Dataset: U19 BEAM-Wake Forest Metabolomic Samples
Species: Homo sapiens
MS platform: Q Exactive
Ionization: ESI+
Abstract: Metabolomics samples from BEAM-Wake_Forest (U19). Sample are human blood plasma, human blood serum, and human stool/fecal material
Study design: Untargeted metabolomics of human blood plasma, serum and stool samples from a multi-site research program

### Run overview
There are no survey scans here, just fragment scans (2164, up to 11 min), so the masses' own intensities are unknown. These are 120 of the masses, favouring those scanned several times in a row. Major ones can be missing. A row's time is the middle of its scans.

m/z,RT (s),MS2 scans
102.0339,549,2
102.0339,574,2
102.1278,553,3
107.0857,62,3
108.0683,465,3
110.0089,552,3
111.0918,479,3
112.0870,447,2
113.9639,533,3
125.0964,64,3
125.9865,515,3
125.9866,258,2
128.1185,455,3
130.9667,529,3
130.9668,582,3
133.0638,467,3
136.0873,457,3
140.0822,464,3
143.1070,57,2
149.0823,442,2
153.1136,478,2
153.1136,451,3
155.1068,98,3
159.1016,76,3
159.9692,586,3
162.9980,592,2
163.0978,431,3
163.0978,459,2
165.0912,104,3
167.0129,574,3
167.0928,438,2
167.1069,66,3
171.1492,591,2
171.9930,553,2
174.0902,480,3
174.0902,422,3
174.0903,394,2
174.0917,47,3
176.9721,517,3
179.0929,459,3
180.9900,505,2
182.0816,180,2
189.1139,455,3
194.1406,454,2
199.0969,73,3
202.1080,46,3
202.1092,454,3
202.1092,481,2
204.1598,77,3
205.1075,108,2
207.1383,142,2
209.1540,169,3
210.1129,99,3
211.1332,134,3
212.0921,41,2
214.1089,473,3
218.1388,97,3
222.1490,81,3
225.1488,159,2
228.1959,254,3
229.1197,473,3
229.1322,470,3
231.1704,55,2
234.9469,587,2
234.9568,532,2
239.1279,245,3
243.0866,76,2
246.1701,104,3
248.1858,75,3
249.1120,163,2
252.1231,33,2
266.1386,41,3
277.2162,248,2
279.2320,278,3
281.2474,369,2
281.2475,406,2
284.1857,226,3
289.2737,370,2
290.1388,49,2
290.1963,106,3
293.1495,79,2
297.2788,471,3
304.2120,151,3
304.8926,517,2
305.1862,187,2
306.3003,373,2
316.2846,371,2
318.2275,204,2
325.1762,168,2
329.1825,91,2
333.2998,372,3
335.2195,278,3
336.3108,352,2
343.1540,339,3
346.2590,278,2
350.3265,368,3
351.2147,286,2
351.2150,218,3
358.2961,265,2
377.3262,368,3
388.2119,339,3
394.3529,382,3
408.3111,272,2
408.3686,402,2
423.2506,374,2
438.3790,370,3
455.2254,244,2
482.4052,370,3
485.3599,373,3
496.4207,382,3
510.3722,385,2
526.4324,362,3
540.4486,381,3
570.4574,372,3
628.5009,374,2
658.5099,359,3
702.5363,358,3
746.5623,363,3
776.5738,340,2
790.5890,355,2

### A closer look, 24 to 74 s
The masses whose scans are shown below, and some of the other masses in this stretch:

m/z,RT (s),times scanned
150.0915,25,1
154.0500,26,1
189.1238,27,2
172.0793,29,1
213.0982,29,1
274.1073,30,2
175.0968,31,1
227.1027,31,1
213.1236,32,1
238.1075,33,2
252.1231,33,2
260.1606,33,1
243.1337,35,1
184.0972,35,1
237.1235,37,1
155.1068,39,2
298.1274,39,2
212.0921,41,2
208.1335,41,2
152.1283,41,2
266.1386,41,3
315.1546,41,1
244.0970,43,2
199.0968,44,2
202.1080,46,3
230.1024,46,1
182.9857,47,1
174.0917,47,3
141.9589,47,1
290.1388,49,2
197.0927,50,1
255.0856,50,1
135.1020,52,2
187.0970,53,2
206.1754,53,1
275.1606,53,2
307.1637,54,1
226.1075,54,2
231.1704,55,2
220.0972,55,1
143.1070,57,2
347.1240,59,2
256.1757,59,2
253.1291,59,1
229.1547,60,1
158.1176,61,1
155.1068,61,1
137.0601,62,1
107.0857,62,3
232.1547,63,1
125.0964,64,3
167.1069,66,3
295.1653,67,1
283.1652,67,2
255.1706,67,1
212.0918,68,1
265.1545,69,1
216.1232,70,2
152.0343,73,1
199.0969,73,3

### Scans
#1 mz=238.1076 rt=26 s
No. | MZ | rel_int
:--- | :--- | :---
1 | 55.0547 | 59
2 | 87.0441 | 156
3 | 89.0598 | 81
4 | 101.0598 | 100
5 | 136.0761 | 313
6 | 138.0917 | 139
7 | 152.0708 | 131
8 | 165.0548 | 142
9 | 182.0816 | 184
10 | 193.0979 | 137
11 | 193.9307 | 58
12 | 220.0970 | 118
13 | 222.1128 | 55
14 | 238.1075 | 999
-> Tentatively 3-(4-hydroxyphenyl)-2-(propanoylamino)propanoic acid, CCC(=O)NC(Cc1ccc(O)cc1)C(=O)O (C12H15NO4, [M+H]+). Estimated probability 0.52.
Ranked candidates for C12H15NO4 [M+H]+:
- 3-(4-hydroxyphenyl)-2-(propanoylamino)propanoic acid, CCC(=O)NC(Cc1ccc(O)cc1)C(=O)O, p=0.52
- not listed, p=0.48
Assigned peaks:
- 55.0547 C4H7+
- 87.0441 C4H7O2+
- 89.0598 C4H9O2+
- 101.0598 C5H9O2+
- 136.0761 C8H10NO+
- 138.0917 C8H12NO+
- 152.0708 C8H10NO2+ (loss of C4H6O2)
- 165.0548 C9H9O3+ (loss of C3H7NO)
- 182.0816 C9H12NO3+ (loss of C3H4O)
- 220.0970 C12H14NO3+ (loss of H2O)
- 238.1075 C12H16NO4+ precursor

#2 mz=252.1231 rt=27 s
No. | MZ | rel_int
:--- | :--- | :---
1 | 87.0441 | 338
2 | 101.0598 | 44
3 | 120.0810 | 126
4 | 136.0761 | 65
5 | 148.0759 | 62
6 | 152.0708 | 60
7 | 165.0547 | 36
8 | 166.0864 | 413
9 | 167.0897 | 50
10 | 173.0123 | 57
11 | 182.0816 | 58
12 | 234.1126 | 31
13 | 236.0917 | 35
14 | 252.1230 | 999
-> Composition C13H18NO4+; not identified further. Estimated probability 0.99.
Assigned peaks:
- 87.0441 C4H7O2+
- 101.0598 C5H9O2+
- 120.0810 C8H10N+
- 136.0761 C8H10NO+
- 148.0759 C9H10NO+
- 152.0708 C8H10NO2+
- 165.0547 C9H9O3+ (loss of C4H9NO)
- 166.0864 C9H12NO2+ (loss of C4H6O2)
- 182.0816 C9H12NO3+ (loss of C4H6O)
- 234.1126 C13H16NO3+ (loss of H2O)
- 236.0917 C12H14NO4+ (loss of CH4)
- 252.1230 C13H18NO4+ precursor

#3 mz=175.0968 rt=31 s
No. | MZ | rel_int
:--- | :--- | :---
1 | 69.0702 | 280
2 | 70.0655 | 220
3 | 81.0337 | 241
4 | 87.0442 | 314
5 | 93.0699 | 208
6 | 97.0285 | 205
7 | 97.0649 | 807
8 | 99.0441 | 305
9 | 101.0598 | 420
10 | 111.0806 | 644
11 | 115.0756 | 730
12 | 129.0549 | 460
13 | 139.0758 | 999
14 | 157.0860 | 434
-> Formula only (level 4): C8H14O4, [M+H]+.
Assigned peaks:
- 69.0702 C5H9+
- 81.0337 C5H5O+
- 87.0442 C4H7O2+ (loss of C4H8O2)
- 93.0699 C7H9+
- 97.0285 C5H5O2+
- 97.0649 C6H9O+ (loss of C2H6O3)
- 99.0441 C5H7O2+ (loss of C3H8O2)
- 101.0598 C5H9O2+ (loss of C3H6O2)
- 111.0806 C7H11O+ (loss of CH2O2 + H2O)
- 115.0756 C6H11O2+ (loss of C2H4O2)
- 129.0549 C6H9O3+ (loss of C2H6O)
- 139.0758 C8H11O2+ (loss of 2 H2O)
- 157.0860 C8H13O3+ (loss of H2O)

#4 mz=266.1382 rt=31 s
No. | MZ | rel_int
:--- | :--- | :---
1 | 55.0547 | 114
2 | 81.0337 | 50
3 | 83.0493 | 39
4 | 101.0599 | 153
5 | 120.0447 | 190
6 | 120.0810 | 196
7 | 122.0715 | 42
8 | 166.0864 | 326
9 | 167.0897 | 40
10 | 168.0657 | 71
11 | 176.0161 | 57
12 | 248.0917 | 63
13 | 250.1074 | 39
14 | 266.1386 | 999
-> Composition C14H20NO4+; not identified further. Estimated probability 0.98.
Assigned peaks:
- 55.0547 C4H7+
- 81.0337 C5H5O+
- 83.0493 C5H7O+
- 101.0599 C5H9O2+
- 120.0447 C7H6NO+
- 120.0810 C8H10N+
- 166.0864 C9H12NO2+
- 168.0657 C8H10NO3+ (loss of C6H10O)
- 250.1074 C13H16NO4+ (loss of CH4)
- 266.1386 C14H20NO4+ precursor

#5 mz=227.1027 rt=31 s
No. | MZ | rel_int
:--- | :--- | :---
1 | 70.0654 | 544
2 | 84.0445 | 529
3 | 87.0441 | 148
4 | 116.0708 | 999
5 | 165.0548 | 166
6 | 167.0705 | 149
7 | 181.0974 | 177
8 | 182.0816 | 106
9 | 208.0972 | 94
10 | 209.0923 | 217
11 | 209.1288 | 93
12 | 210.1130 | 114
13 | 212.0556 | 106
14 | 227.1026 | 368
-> Composition C10H15N2O4+; not identified further. Estimated probability 1.00.
Assigned peaks:
- 70.0654 C4H8N+
- 84.0445 C4H6NO+
- 87.0441 C4H7O2+
- 116.0708 C5H10NO2+
- 165.0548 C9H9O3+ (loss of CH6N2O)
- 167.0705 C9H11O3+ (loss of CH4N2O)
- 181.0974 C9H13N2O2+ (loss of CH2O2)
- 182.0816 C9H12NO3+ (loss of CH3NO)
- 209.0923 C10H13N2O3+ (loss of H2O)
- 227.1026 C10H15N2O4+ precursor

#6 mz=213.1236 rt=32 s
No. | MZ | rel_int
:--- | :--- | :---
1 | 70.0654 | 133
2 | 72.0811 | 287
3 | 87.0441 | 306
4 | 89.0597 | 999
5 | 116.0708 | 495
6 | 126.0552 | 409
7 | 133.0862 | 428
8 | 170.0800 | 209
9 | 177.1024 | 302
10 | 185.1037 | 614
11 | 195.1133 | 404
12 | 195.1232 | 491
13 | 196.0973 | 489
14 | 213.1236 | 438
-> Likely formula C10H16N2O3 ([M+H]+, ion C10H17N2O3+). Estimated probability 0.94.
Ranked candidates for C10H16N2O3 [M+H]+:
- OCCc1cnc(CCO)c(CCO)n1 (in silico), p=0.13
- not listed, p=0.87
Assigned peaks:
- 70.0654 C4H8N+
- 72.0811 C4H10N+
- 87.0441 C4H7O2+
- 89.0597 C4H9O2+
- 116.0708 C5H10NO2+ (loss of C5H7NO)
- 126.0552 C6H8NO2+ (loss of C4H9NO)
- 133.0862 C6H13O3+ (loss of C4H4N2)
- 177.1024 C10H13N2O+ (loss of 2 H2O)
- 195.1133 C10H15N2O2+ (loss of H2O)
- 196.0973 C10H14NO3+ (loss of NH3)
- 213.1236 C10H17N2O3+ precursor

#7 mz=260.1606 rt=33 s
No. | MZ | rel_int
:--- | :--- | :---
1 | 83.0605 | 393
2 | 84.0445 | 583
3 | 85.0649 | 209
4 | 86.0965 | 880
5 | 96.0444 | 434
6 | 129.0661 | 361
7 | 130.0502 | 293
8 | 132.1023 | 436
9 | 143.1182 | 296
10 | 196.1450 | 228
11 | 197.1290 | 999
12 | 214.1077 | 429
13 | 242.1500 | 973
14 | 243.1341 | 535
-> Likely formula C11H21N3O4 ([M+H]+, ion C11H22N3O4+). Estimated probability 0.96.
Ranked candidates for C11H21N3O4 [M+H]+:
- Gln-Ile, CCC(C)C(NC(=O)C(N)CCC(N)=O)C(=O)O, p=0.10
- Gln-Leu, CC(C)CC(NC(=O)C(N)CCC(N)=O)C(=O)O, p=0.06
- not listed, p=0.84
Assigned peaks:
- 83.0605 C4H7N2+
- 84.0445 C4H6NO+
- 85.0649 C5H9O+
- 86.0965 C5H12N+
- 96.0444 C5H6NO+
- 129.0661 C5H9N2O2+
- 130.0502 C5H8NO3+
- 132.1023 C6H14NO2+
- 143.1182 C7H15N2O+
- 196.1450 C10H18N3O+ (loss of CH2O2 + H2O)
- 197.1290 C10H17N2O2+ (loss of CH5NO2)
- 214.1077 C10H16NO4+ (loss of CH6N2)
- 242.1500 C11H20N3O3+ (loss of H2O)
- 243.1341 C11H19N2O4+ (loss of NH3)

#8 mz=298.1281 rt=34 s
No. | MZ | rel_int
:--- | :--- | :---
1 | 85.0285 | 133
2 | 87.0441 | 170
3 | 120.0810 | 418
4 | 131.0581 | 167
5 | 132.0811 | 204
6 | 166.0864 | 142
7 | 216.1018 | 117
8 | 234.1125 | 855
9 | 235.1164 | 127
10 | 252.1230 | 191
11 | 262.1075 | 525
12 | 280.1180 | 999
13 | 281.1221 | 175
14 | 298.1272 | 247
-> Likely formula C14H19NO6 ([M+H]+, ion C14H20NO6+). Estimated probability 0.95.
Ranked candidates for C14H19NO6 [M+H]+:
- O=C(O)C(Cc1ccccc1)NCC1(O)OCC(O)C1O, p=0.24
- O=C(O)C(Cc1ccccc1)NCC(=O)C(O)C(O)CO, p=0.19
- not listed, p=0.57
Assigned peaks:
- 85.0285 C4H5O2+
- 87.0441 C4H7O2+
- 120.0810 C8H10N+
- 132.0811 C9H10N+
- 166.0864 C9H12NO2+
- 216.1018 C13H14NO2+
- 234.1125 C13H16NO3+ (loss of CH2O2 + H2O)
- 252.1230 C13H18NO4+ (loss of CH2O2)
- 262.1075 C14H16NO4+ (loss of 2 H2O)
- 280.1180 C14H18NO5+ (loss of H2O)
- 298.1272 C14H20NO6+ precursor

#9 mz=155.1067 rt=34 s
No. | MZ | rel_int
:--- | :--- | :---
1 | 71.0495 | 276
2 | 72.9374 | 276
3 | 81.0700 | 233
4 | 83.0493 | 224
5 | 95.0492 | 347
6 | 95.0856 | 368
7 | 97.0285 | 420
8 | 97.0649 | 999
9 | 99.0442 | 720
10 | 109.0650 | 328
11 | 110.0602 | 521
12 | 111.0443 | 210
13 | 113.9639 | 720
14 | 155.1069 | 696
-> Likely formula C9H14O2 ([M+H]+, ion C9H15O2+). Estimated probability 0.96.
Ranked candidates for C9H14O2 [M+H]+:
- 4-methyloct-3-ene-2,7-dione, CC(=O)C=C(C)CCC(C)=O, p=0.06
- 3-methyloct-3-ene-2,7-dione, CC(=O)CCC=C(C)C(C)=O, p=0.06
- not listed, p=0.88
Assigned peaks:
- 71.0495 C4H7O+ (loss of C5H8O)
- 81.0700 C6H9+ (loss of C3H6O2)
- 83.0493 C5H7O+ (loss of C4H8O)
- 95.0492 C6H7O+ (loss of C3H8O)
- 95.0856 C7H11+ (loss of C2H4O2)
- 97.0285 C5H5O2+ (loss of C4H10)
- 97.0649 C6H9O+ (loss of C3H6O)
- 99.0442 C5H7O2+ (loss of C4H8)
- 109.0650 C7H9O+ (loss of C2H6O)
- 111.0443 C6H7O2+ (loss of C3H8)
- 155.1069 C9H15O2+ precursor

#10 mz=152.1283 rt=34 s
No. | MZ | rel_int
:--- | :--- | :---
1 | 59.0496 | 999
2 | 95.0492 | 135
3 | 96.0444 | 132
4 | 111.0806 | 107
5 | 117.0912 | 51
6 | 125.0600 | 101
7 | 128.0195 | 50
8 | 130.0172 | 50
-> Likely formula C6H14O3 ([M+NH4]+, ion C6H18NO3+). Estimated probability 0.94.
Ranked candidates for C6H14O3 [M+NH4]+:
- poly(propylene glycol) macromolecule, CC(O)COC(C)CO, p=0.11
- 1,1'-oxydi-2-propanol, CC(O)COCC(C)O, p=0.07
- not listed, p=0.82
Assigned peaks:
- 59.0496 C3H7O+
- 117.0912 C6H13O2+ (loss of H2O + NH3)

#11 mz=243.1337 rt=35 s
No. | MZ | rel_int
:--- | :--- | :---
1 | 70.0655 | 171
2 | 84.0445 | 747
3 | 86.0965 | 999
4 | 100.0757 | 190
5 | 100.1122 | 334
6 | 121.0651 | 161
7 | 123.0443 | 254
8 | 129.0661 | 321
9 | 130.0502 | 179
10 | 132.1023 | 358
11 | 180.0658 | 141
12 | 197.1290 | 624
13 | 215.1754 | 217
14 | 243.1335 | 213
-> Appears at about the same time as scan 7, and together they fit one molecule, C11H21N3O4, as [M+H]+ there and [M+H-NH3]+ here. So this ion is probably C11H19N2O4+.
Assigned peaks:
- 70.0655 C4H8N+
- 84.0445 C4H6NO+
- 86.0965 C5H12N+
- 100.0757 C5H10NO+
- 100.1122 C6H14N+
- 121.0651 C8H9O+
- 123.0443 C7H7O2+
- 129.0661 C5H9N2O2+
- 130.0502 C5H8NO3+
- 132.1023 C6H14NO2+
- 180.0658 C9H10NO3+
- 197.1290 C10H17N2O2+ (loss of CH2O2)
- 243.1335 C11H19N2O4+ precursor

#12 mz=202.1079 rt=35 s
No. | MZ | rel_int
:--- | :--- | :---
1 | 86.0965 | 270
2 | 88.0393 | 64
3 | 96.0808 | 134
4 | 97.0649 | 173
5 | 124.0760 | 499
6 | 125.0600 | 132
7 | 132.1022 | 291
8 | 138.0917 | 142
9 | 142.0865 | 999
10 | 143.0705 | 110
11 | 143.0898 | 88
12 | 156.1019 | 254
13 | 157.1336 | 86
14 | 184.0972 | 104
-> Composition C9H16NO4+; not identified further. Estimated probability 1.00.
Assigned peaks:
- 86.0965 C5H12N+
- 88.0393 C3H6NO2+
- 96.0808 C6H10N+
- 97.0649 C6H9O+
- 124.0760 C7H10NO+ (loss of C2H6O3)
- 125.0600 C7H9O2+ (loss of C2H7NO2)
- 132.1022 C6H14NO2+ (loss of C3H2O2)
- 138.0917 C8H12NO+ (loss of CH2O2 + H2O)
- 142.0865 C7H12NO2+ (loss of C2H4O2)
- 143.0705 C7H11O3+ (loss of C2H5NO)
- 156.1019 C8H14NO2+ (loss of CH2O2)
- 184.0972 C9H14NO3+ (loss of H2O)

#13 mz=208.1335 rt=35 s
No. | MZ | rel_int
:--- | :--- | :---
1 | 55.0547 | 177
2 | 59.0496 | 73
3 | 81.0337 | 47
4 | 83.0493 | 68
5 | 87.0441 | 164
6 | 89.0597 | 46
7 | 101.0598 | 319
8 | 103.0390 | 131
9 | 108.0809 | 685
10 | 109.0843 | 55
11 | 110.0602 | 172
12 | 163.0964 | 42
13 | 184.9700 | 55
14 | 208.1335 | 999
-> Composition C12H18NO2+; not identified further. Estimated probability 1.00.
Assigned peaks:
- 55.0547 C4H7+
- 59.0496 C3H7O+
- 81.0337 C5H5O+
- 83.0493 C5H7O+
- 87.0441 C4H7O2+
- 101.0598 C5H9O2+
- 108.0809 C7H10N+
- 110.0602 C6H8NO+ (loss of C6H10O)
- 208.1335 C12H18NO2+ precursor

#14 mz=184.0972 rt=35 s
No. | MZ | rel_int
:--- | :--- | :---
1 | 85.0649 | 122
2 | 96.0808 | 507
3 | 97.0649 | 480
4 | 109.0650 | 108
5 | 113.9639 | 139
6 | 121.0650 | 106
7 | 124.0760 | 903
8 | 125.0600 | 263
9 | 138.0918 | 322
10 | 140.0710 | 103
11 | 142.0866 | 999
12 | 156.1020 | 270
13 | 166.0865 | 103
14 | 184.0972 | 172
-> Composition C9H14NO3+; not identified further. Estimated probability 0.99.
Assigned peaks:
- 85.0649 C5H9O+ (loss of C4H5NO2)
- 96.0808 C6H10N+ (loss of C3H4O3)
- 97.0649 C6H9O+ (loss of C3H5NO2)
- 109.0650 C7H9O+ (loss of C2H5NO2)
- 121.0650 C8H9O+ (loss of CH5NO2)
- 124.0760 C7H10NO+ (loss of C2H4O2)
- 125.0600 C7H9O2+ (loss of C2H5NO)
- 138.0918 C8H12NO+ (loss of CH2O2)
- 140.0710 C7H10NO2+ (loss of C2H4O)
- 142.0866 C7H12NO2+ (loss of C2H2O)
- 156.1020 C8H14NO2+ (loss of CO)
- 166.0865 C9H12NO2+ (loss of H2O)
- 184.0972 C9H14NO3+ precursor

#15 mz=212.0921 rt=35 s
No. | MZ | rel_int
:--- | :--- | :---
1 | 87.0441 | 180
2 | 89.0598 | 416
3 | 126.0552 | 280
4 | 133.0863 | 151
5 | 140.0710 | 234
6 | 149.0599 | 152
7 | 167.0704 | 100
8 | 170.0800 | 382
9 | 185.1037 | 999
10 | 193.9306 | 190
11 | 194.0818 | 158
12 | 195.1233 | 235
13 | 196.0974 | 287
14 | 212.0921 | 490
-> Likely formula C10H13NO4 ([M+H]+, ion C10H14NO4+).

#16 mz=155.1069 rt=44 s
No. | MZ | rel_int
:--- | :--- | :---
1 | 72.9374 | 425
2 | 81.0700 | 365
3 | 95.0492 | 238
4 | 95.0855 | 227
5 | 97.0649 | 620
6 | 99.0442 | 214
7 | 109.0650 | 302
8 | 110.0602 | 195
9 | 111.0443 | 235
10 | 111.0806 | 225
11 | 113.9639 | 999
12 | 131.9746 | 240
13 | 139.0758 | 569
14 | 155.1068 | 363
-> Likely formula C9H14O2 ([M+H]+, ion C9H15O2+). Estimated probability 0.94.
Assigned peaks:
- 81.0700 C6H9+ (loss of C3H6O2)
- 95.0492 C6H7O+ (loss of C3H8O)
- 95.0855 C7H11+ (loss of C2H4O2)
- 97.0649 C6H9O+ (loss of C3H6O)
- 99.0442 C5H7O2+ (loss of C4H8)
- 109.0650 C7H9O+ (loss of C2H6O)
- 111.0443 C6H7O2+ (loss of C3H8)
- 111.0806 C7H11O+ (loss of C2H4O)
- 139.0758 C8H11O2+ (loss of CH4)
- 155.1068 C9H15O2+ precursor

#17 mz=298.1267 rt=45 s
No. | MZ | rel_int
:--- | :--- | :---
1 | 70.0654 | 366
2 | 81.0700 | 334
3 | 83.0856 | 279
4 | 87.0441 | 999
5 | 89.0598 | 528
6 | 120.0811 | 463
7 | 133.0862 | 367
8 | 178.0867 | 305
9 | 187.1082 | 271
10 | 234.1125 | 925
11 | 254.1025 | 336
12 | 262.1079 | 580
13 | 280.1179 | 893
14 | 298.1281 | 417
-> Tentative composition C12H21NNaO6+. This ion alone may not settle the call. Estimated probability 0.79.
Assigned peaks:
- 70.0654 C4H8N+
- 81.0700 C6H9+
- 83.0856 C6H11+
- 87.0441 C4H7O2+
- 89.0598 C4H9O2+
- 120.0811 C8H10N+
- 133.0862 C6H13O3+
- 178.0867 C10H12NO2+
- 298.1281 C12H21NNaO6+ precursor

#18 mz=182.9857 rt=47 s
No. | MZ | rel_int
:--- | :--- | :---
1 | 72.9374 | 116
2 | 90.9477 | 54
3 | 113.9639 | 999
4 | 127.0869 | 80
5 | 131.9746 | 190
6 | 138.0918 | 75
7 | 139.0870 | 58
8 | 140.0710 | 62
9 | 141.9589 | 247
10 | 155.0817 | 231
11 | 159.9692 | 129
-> Likely inorganic or metal-containing ion. Estimated probability 0.80.

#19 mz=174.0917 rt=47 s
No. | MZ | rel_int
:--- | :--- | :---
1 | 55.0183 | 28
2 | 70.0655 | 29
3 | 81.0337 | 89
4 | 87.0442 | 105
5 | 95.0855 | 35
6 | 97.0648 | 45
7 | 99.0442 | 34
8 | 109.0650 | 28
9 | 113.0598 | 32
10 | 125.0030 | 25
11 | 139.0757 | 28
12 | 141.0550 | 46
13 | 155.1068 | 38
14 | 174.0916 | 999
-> Tentative composition C11H12NO+. This scan alone may not settle the call.

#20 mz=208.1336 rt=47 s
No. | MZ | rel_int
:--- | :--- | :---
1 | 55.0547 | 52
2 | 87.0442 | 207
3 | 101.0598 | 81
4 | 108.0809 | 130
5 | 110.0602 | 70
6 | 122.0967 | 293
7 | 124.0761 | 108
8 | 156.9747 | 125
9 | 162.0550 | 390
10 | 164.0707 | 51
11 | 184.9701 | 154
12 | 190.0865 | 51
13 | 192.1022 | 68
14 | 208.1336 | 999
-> Tentative composition C12H18NO2+. Estimated probability 0.59.
Assigned peaks:
- 55.0547 C4H7+
- 87.0442 C4H7O2+
- 101.0598 C5H9O2+
- 108.0809 C7H10N+
- 110.0602 C6H8NO+ (loss of C6H10O)
- 122.0967 C8H12N+ (loss of C4H6O2)
- 124.0761 C7H10NO+ (loss of C5H8O)
- 164.0707 C9H10NO2+ (loss of C3H8)
- 192.1022 C11H14NO2+ (loss of CH4)
- 208.1336 C12H18NO2+ precursor

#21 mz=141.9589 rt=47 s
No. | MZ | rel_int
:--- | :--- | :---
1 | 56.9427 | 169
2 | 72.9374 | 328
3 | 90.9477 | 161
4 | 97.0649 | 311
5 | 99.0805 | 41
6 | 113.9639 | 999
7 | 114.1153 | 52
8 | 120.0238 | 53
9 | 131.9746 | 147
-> Reads as iron adduct ion (FeC3H4NO2+). Estimated probability 0.97.

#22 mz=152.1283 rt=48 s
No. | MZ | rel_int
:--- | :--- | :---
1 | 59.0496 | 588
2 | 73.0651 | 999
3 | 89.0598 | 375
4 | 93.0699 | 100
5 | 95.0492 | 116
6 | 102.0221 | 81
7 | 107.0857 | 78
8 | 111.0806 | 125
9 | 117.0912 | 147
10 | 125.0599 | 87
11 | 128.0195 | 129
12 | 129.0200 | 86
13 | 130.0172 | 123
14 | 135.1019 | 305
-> Tentatively 2-(2-Ethoxyethoxy)ethanol, CCOCCOCCO (C6H14O3, [M+NH4]+). Estimated probability 0.69. Likely class: Organooxygen compounds.
Ranked candidates for C6H14O3 [M+NH4]+:
- 2-(2-Ethoxyethoxy)ethanol, CCOCCOCCO, p=0.69
- not listed, p=0.31
Assigned peaks:
- 59.0496 C3H7O+
- 73.0651 C4H9O+
- 89.0598 C4H9O2+
- 117.0912 C6H13O2+ (loss of H2O + NH3)
- 135.1019 C6H15O3+ (loss of NH3)

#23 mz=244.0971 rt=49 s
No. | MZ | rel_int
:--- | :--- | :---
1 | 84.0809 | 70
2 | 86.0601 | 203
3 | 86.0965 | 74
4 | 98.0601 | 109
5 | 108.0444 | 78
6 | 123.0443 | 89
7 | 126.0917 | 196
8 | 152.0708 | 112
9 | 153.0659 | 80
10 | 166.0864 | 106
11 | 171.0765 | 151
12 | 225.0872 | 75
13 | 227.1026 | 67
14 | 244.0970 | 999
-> Composition C14H14NO3+; not identified further. This scan alone may not settle the call.

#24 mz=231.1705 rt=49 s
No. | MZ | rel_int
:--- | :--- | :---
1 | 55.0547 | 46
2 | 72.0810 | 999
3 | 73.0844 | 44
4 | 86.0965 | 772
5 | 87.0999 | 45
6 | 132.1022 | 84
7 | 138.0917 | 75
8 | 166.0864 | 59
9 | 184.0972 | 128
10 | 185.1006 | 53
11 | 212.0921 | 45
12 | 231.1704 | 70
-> Likely formula C11H22N2O3 ([M+H]+, ion C11H23N2O3+). Estimated probability 0.95. Likely class: Carboxylic acids and derivatives.
Ranked candidates for C11H22N2O3 [M+H]+:
- Valylleucine, CC(C)CC(NC(=O)C(N)C(C)C)C(=O)O, p=0.13
- ValylIsoleucine, CCC(C)C(NC(=O)C(N)C(C)C)C(=O)O, p=0.09
- not listed, p=0.78
Assigned peaks:
- 55.0547 C4H7+
- 72.0810 C4H10N+
- 86.0965 C5H12N+
- 132.1022 C6H14NO2+ (loss of C5H9NO)
- 138.0917 C8H12NO+
- 231.1704 C11H23N2O3+ precursor

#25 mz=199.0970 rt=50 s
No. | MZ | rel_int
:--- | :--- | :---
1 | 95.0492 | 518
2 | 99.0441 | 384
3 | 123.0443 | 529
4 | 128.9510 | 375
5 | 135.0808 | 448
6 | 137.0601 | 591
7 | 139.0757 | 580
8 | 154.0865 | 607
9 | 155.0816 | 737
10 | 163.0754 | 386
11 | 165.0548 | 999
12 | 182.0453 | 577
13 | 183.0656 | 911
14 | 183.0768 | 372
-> Neutral losses: 2 H2O to 163.0754, C2H4O2 to 139.0757, CH2O2 + H2O to 135.0808. By mass alone: 155.0816 C7H11N2O2+, 154.0865 C8H12NO2+, 139.0757 C8H11O2+, 137.0601 C8H9O2+, 135.0808 C9H11O+, 123.0443 C7H7O2+, 99.0441 C5H7O2+, 95.0492 C6H7O+. No confident formula. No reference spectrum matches.

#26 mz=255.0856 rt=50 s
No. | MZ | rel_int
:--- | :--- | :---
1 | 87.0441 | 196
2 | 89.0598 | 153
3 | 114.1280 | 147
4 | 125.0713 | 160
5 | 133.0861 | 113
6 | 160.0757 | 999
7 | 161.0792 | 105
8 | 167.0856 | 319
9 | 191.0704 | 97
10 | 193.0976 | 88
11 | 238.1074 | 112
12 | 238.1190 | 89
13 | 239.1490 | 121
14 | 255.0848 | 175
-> By mass alone: 133.0861 C6H13O3+, 125.0713 C6H9N2O+, 89.0598 C4H9O2+, 87.0441 C4H7O2+. Often a marker: 89.0598 (polyethylene glycol unit); isomers are possible. No confident formula. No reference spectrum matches.

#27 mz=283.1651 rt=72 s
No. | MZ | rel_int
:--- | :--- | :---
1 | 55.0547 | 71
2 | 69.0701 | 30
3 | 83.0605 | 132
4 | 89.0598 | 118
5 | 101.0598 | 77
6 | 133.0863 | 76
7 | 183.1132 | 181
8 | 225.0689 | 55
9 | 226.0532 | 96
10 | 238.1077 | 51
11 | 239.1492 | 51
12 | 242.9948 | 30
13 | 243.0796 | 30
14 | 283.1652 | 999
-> Tentative composition C14H23N2O4+. This ion alone may not settle the call. Estimated probability 0.53.
Assigned peaks:
- 55.0547 C4H7+
- 69.0701 C5H9+
- 83.0605 C4H7N2+
- 101.0598 C5H9O2+
- 183.1132 C9H15N2O2+
- 238.1077 C12H16NO4+ (loss of C2H7N)
- 283.1652 C14H23N2O4+ precursor

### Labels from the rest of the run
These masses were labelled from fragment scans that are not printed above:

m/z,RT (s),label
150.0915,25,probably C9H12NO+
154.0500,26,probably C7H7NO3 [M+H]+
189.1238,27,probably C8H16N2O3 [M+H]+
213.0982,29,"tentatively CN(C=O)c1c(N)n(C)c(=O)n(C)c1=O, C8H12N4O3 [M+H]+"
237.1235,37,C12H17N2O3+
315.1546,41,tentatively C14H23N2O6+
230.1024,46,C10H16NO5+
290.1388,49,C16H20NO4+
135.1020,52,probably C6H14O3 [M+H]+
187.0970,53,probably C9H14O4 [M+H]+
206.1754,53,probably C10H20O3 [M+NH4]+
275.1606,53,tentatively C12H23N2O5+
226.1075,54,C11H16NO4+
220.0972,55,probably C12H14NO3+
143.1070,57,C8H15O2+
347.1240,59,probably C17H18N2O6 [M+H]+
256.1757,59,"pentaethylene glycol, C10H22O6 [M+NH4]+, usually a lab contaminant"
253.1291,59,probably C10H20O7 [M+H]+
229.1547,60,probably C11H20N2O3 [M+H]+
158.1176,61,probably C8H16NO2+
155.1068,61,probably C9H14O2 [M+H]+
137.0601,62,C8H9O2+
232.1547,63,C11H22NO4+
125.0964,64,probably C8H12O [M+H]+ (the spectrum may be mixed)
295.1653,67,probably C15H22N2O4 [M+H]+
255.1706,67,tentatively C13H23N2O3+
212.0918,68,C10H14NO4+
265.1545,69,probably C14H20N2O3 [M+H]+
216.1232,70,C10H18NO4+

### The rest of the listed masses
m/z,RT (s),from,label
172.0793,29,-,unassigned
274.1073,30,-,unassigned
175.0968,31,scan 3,probably C8H14O4 [M+H]+
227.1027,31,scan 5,C10H15N2O4+
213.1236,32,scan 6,probably C10H16N2O3 [M+H]+
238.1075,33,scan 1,"tentatively 3-(4-hydroxyphenyl)-2-(propanoylamino)propanoic acid, C12H15NO4 [M+H]+"
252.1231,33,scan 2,C13H18NO4+
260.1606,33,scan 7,probably C11H21N3O4 [M+H]+
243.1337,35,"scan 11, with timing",probably [M+H-NH3]+ of the molecule that gives 260.1606 (C11H21N3O4)
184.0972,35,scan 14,C9H14NO3+
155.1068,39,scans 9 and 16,probably C9H14O2 [M+H]+
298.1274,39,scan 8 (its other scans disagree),probably C14H19NO6 [M+H]+
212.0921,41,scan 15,probably C10H13NO4 [M+H]+
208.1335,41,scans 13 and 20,C12H18NO2+
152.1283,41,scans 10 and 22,"tentatively 2-(2-Ethoxyethoxy)ethanol, C6H14O3 [M+NH4]+, usually a lab contaminant"
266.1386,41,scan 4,C14H20NO4+
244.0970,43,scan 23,probably C14H14NO3+
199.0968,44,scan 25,unassigned
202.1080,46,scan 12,C9H16NO4+
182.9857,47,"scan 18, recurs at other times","probably an inorganic or metal-containing ion (perhaps background, or a peak's tail)"
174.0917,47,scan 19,tentatively C11H12NO+
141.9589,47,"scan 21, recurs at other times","probably an iron adduct ion (perhaps background, or a peak's tail)"
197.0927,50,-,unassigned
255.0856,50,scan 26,unassigned
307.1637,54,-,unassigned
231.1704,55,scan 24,probably C11H22N2O3 [M+H]+
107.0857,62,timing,probably [M+H-H2O]+ of the molecule that gives 125.0964 (C8H12O)
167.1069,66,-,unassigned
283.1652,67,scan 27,tentatively C14H23N2O4+
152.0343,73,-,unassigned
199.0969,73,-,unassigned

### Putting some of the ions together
- At 33 s, 2 masses probably come from one molecule, C11H21N3O4: 260.1606 [M+H]+ and 243.1337 [M+H-NH3]+.
- At 64 s, 2 masses probably come from one molecule, C8H12O: 125.0964 [M+H]+ and 107.0857 [M+H-H2O]+.